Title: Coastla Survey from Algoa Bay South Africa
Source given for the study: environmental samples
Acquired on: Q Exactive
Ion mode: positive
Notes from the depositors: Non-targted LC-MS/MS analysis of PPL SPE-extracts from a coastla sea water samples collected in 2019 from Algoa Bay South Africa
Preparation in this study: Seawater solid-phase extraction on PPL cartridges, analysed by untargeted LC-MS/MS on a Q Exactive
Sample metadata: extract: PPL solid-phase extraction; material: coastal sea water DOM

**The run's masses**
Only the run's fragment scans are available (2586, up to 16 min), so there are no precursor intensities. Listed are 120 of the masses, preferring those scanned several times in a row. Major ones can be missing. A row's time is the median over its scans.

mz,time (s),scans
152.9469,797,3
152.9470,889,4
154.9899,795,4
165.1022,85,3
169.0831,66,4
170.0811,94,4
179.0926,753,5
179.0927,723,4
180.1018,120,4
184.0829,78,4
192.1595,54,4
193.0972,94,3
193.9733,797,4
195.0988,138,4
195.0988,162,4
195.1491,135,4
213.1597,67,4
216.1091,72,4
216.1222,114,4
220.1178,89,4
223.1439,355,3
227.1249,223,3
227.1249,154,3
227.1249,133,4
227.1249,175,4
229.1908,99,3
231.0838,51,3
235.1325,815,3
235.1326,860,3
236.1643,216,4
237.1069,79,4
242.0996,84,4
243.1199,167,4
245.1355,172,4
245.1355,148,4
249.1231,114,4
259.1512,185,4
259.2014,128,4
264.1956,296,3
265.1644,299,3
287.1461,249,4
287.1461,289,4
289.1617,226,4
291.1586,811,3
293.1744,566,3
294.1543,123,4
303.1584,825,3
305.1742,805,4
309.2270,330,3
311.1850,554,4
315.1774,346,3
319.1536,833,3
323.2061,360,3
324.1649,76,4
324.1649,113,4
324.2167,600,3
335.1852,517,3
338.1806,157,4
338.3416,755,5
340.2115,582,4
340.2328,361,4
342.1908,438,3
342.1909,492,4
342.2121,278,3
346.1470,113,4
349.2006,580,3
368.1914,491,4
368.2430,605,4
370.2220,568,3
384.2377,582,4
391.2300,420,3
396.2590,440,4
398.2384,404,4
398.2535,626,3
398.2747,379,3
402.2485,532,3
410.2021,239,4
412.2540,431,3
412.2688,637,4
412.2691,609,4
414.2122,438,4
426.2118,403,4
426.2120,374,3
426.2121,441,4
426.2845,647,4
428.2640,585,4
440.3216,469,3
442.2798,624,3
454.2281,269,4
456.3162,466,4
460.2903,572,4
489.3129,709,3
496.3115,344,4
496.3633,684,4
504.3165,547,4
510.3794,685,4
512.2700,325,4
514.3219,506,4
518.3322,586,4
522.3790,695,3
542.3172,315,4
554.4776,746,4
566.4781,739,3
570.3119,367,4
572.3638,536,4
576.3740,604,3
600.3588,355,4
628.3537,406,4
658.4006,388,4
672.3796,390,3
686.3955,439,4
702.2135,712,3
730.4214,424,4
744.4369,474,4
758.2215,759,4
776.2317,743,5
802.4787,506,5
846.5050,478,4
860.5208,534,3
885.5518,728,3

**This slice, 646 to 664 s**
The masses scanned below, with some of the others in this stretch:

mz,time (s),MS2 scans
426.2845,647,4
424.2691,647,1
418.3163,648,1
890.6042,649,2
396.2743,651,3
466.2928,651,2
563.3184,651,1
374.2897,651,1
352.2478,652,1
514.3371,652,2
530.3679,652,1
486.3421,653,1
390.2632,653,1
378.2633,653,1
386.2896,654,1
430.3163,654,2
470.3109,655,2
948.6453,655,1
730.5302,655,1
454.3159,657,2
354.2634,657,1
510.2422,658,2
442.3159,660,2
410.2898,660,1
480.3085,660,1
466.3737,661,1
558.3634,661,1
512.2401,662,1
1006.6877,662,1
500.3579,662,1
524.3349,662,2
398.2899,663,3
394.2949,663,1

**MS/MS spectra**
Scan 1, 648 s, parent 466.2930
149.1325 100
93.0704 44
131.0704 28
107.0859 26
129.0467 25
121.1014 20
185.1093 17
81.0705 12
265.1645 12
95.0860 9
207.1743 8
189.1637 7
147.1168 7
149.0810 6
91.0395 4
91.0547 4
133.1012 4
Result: Fragments with one fitting formula: 149.1325 C11H17+, 131.0704 C6H11O3+, 121.1014 C9H13+, 107.0859 C8H11+, 93.0704 C7H9+. Candidate ion formulas, none certain: C22H45NO7P+ 0.71. If right, neutral C22H44NO7P, [M+H]+. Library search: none.

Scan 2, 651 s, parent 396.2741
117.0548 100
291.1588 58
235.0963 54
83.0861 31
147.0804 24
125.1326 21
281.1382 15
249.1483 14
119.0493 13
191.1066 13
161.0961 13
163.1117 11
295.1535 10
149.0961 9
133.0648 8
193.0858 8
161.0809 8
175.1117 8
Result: Likely formula C22H34O5 ([M+NH4]+, ion C22H38NO5+). (p = 0.99)

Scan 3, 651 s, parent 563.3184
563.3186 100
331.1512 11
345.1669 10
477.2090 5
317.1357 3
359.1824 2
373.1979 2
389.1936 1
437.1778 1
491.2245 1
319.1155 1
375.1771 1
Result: No formula scored well. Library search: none.

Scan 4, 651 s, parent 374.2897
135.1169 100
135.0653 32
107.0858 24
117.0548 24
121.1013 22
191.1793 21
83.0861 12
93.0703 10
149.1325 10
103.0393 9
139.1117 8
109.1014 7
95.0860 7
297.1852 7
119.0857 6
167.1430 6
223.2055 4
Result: Likely formula C20H36O5 ([M+NH4]+, ion C20H40NO5+). (p = 0.98)

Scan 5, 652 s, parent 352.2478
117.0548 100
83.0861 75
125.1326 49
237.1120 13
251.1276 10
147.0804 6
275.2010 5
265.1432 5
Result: Assigned ions: 117.0548 C5H9O3+, 83.0861 C6H11+. Likely formula C20H30O4 ([M+NH4]+, ion C20H34NO4+). (p = 0.98)

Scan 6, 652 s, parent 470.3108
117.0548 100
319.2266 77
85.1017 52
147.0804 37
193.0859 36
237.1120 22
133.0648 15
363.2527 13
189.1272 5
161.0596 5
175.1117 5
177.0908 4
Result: Fragments: 319.2266 C20H31O3+, 147.0804 C10H11O+, 117.0548 C5H9O3+, 85.1017 C6H13+. Likely formula C25H40O7 ([M+NH4]+, ion C25H44NO7+). (p = 0.90)

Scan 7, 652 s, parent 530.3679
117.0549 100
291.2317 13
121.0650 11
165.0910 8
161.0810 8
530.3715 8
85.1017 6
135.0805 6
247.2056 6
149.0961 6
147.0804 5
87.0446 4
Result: Tentatively CCCCCCCCCc1ccc(OCCOCCOCCOCCOCCOCC(=O)OC)cc1 or a related isomer (C28H48O8, [M+NH4]+). (p = 0.52).
Possible structures for C28H48O8 [M+NH4]+ (probability):
  CCCCCCCCCc1ccc(OCCOCCOCCOCCOCCOCC(=O)OC)cc1 0.27
  CCCCCCC(C)(C)c1ccc(OCCOCCOCCOCCOCCOCC(=O)OC)cc1 (in silico) 0.09
  other 0.64

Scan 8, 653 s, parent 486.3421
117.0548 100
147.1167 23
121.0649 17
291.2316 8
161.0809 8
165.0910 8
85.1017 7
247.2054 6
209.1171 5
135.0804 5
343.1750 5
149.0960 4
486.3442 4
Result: Tentatively CCCCCCCCCc1ccc(OCCOCCOCCOCCOCC(=O)OC)cc1 or a related isomer (C26H44O7, [M+NH4]+). (p = 0.51)

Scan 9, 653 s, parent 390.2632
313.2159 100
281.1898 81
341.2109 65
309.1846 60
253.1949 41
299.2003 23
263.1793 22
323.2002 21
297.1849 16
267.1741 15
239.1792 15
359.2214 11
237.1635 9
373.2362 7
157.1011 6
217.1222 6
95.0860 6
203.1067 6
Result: Ion formula C23H36NO4+; adduct and structure open. (p = 0.97)

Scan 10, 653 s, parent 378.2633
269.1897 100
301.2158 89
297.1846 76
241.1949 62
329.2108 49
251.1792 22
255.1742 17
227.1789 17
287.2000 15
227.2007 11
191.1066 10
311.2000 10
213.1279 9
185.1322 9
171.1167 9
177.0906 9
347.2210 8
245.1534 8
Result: Precursor loses C3H9NO2 to 287.2000. Likely formula C22H32O4 ([M+NH4]+, ion C22H36NO4+). (p = 0.78)

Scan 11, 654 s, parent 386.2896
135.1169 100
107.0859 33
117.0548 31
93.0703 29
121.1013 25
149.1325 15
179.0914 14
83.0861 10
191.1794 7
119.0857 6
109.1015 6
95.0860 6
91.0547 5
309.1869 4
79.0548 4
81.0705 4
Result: Likely formula C21H36O5 ([M+NH4]+, ion C21H40NO5+). (p = 0.96)

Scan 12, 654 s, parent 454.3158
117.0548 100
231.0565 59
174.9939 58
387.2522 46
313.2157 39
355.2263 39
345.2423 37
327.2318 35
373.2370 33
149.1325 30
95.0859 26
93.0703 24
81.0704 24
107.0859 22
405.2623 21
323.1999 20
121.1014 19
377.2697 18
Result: Tentative composition C25H44NO6+. (p = 0.52)

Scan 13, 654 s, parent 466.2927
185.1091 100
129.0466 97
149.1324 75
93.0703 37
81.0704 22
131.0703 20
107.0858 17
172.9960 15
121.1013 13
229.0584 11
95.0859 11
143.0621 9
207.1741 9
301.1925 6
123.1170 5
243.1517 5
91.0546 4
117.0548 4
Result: Fragments with one fitting formula: 149.1324 C11H17+, 131.0703 C6H11O3+, 107.0858 C8H11+, 93.0703 C7H9+, 81.0704 C6H9+. Candidate ion formulas, none certain: C22H45NO7P+ 0.83. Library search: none.

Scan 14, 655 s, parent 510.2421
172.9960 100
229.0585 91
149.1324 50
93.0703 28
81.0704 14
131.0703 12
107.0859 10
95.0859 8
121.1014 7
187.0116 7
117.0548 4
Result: Fragments with one fitting formula: 149.1324 C11H17+, 131.0703 C6H11O3+, 107.0859 C8H11+, 93.0703 C7H9+, 81.0704 C6H9+. No formula scored well. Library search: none.

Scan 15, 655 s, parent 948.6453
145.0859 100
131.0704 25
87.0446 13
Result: Fragments with one fitting formula: 145.0859 C7H13O3+, 131.0704 C6H11O3+, 87.0446 C4H7O2+. No formula scored well. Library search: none.

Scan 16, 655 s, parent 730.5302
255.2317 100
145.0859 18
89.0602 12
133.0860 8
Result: Fragments: 255.2317 C16H31O2+, 145.0859 C7H13O3+, 89.0602 C4H9O2+. Likely CCCCCCCCCCCCCC(=O)OCCOCCOCCOCCOCCOCCOCCOCCOCCOCCOCCO or a close isomer (C36H72O13, [M+NH4]+). (p = 0.72) Likely class: Fatty Acyls.

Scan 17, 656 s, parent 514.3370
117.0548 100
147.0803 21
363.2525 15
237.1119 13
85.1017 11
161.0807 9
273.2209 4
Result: Likely formula C27H44O8 ([M+NH4]+, ion C27H48NO8+). (p = 0.96)

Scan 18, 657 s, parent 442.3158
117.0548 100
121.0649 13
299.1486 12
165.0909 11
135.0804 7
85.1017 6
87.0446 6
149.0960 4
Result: Likely formula C24H40O6 ([M+NH4]+, ion C24H44NO6+). (p = 0.98).
Possible structures for C24H40O6 [M+NH4]+ (probability):
  CCCCCCCCCc1ccc(OCCOCCOCCOCC(=O)OC)cc1 0.43
  CCCCCCC(C)(C)c1ccc(OCCOCCOCCOCC(=O)OC)cc1 (in silico) 0.04
  other 0.53

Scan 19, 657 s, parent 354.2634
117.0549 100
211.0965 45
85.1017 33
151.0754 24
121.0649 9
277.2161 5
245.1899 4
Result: Ion formula C20H36NO4+; adduct and structure open. (p = 1.00)

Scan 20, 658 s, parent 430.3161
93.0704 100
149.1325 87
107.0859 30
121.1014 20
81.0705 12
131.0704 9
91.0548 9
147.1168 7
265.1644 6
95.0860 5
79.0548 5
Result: Assigned product ions: 149.1325 C11H17+, 107.0859 C8H11+, 93.0704 C7H9+. Likely formula C23H40O6 ([M+NH4]+, ion C23H44NO6+). (p = 0.97)

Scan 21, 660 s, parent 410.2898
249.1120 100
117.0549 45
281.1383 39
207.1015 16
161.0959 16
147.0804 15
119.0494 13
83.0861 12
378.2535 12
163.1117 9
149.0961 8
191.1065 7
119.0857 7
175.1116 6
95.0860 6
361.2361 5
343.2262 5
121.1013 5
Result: Peaks explained: 281.1383 C15H21O5+, 207.1015 C12H15O3+, 117.0549 C5H9O3+. Tentative composition C23H40NO5+. (p = 0.56)

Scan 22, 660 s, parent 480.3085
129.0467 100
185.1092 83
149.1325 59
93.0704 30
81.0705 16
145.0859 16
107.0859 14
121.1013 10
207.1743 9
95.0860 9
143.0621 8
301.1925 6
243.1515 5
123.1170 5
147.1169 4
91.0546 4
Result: Likely formula C24H43ClO6 ([M+NH4]+, ion C24H47ClNO6+). (p = 0.82)

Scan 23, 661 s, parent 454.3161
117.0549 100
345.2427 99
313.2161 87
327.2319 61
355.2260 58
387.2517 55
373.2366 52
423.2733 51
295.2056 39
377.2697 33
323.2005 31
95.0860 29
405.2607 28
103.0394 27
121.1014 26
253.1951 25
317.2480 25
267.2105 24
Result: Assigned product ions: 345.2427 C22H33O3+, 327.2319 C22H31O2+, 117.0549 C5H9O3+. Tentative composition C25H44NO6+. (p = 0.52)

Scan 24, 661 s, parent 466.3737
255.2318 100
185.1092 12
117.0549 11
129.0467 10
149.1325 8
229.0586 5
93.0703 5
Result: Tentatively CCCCCCCCCCCCCOCCOCCOCCOCCOCC(=O)OC or a related isomer (C24H48O7, [M+NH4]+). This scan alone may not settle the call. (p = 0.53)

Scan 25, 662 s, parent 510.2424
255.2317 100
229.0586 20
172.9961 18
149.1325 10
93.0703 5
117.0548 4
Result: Fragments with one fitting formula: 149.1325 C11H17+, 93.0703 C7H9+. No formula scored well. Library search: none.

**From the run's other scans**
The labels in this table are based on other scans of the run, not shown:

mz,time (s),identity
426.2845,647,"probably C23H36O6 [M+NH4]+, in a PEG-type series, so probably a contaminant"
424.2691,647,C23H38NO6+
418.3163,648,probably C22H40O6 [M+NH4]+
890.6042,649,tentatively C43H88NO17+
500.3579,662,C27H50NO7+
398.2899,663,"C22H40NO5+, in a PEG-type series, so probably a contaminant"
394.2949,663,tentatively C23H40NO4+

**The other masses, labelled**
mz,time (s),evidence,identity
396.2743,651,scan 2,probably C22H34O5 [M+NH4]+
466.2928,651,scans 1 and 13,not assigned
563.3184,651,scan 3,not assigned
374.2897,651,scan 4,probably C20H36O5 [M+NH4]+
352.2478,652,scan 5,probably C20H30O4 [M+NH4]+
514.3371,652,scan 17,"probably C27H44O8 [M+NH4]+, in a PEG-type series, so probably a contaminant"
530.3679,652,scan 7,"tentatively CCCCCCCCCc1ccc(OCCOCCOCCOCCOCCOCC(=O)OC)cc1 or an isomer, C28H48O8 [M+NH4]+, usually a lab contaminant"
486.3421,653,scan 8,"tentatively CCCCCCCCCc1ccc(OCCOCCOCCOCCOCC(=O)OC)cc1 or an isomer, C26H44O7 [M+NH4]+, usually a lab contaminant"
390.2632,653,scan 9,C23H36NO4+
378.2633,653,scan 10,probably C22H32O4 [M+NH4]+
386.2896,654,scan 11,probably C21H36O5 [M+NH4]+
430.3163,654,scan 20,probably C23H40O6 [M+NH4]+
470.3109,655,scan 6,"probably C25H40O7 [M+NH4]+, in a PEG-type series, so probably a contaminant"
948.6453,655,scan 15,not assigned
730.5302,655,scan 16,"likely CCCCCCCCCCCCCC(=O)OCCOCCOCCOCCOCCOCCOCCOCCOCCOCCOCCO or an isomer, C36H72O13 [M+NH4]+, usually a lab contaminant"
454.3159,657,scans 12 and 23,tentatively C25H44NO6+
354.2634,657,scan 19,"C20H36NO4+, in a PEG-type series, so probably a contaminant"
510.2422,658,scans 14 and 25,not assigned
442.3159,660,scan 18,"probably C24H40O6 [M+NH4]+, in a PEG-type series, so probably a contaminant"
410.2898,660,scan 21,tentatively C23H40NO5+
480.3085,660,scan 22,probably C24H43ClO6 [M+NH4]+
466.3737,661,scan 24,"tentatively CCCCCCCCCCCCCOCCOCCOCCOCCOCC(=O)OC or an isomer, C24H48O7 [M+NH4]+, usually a lab contaminant"
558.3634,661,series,"likely a PEG-type polymer or detergent, in a series with steps of C2H4O"
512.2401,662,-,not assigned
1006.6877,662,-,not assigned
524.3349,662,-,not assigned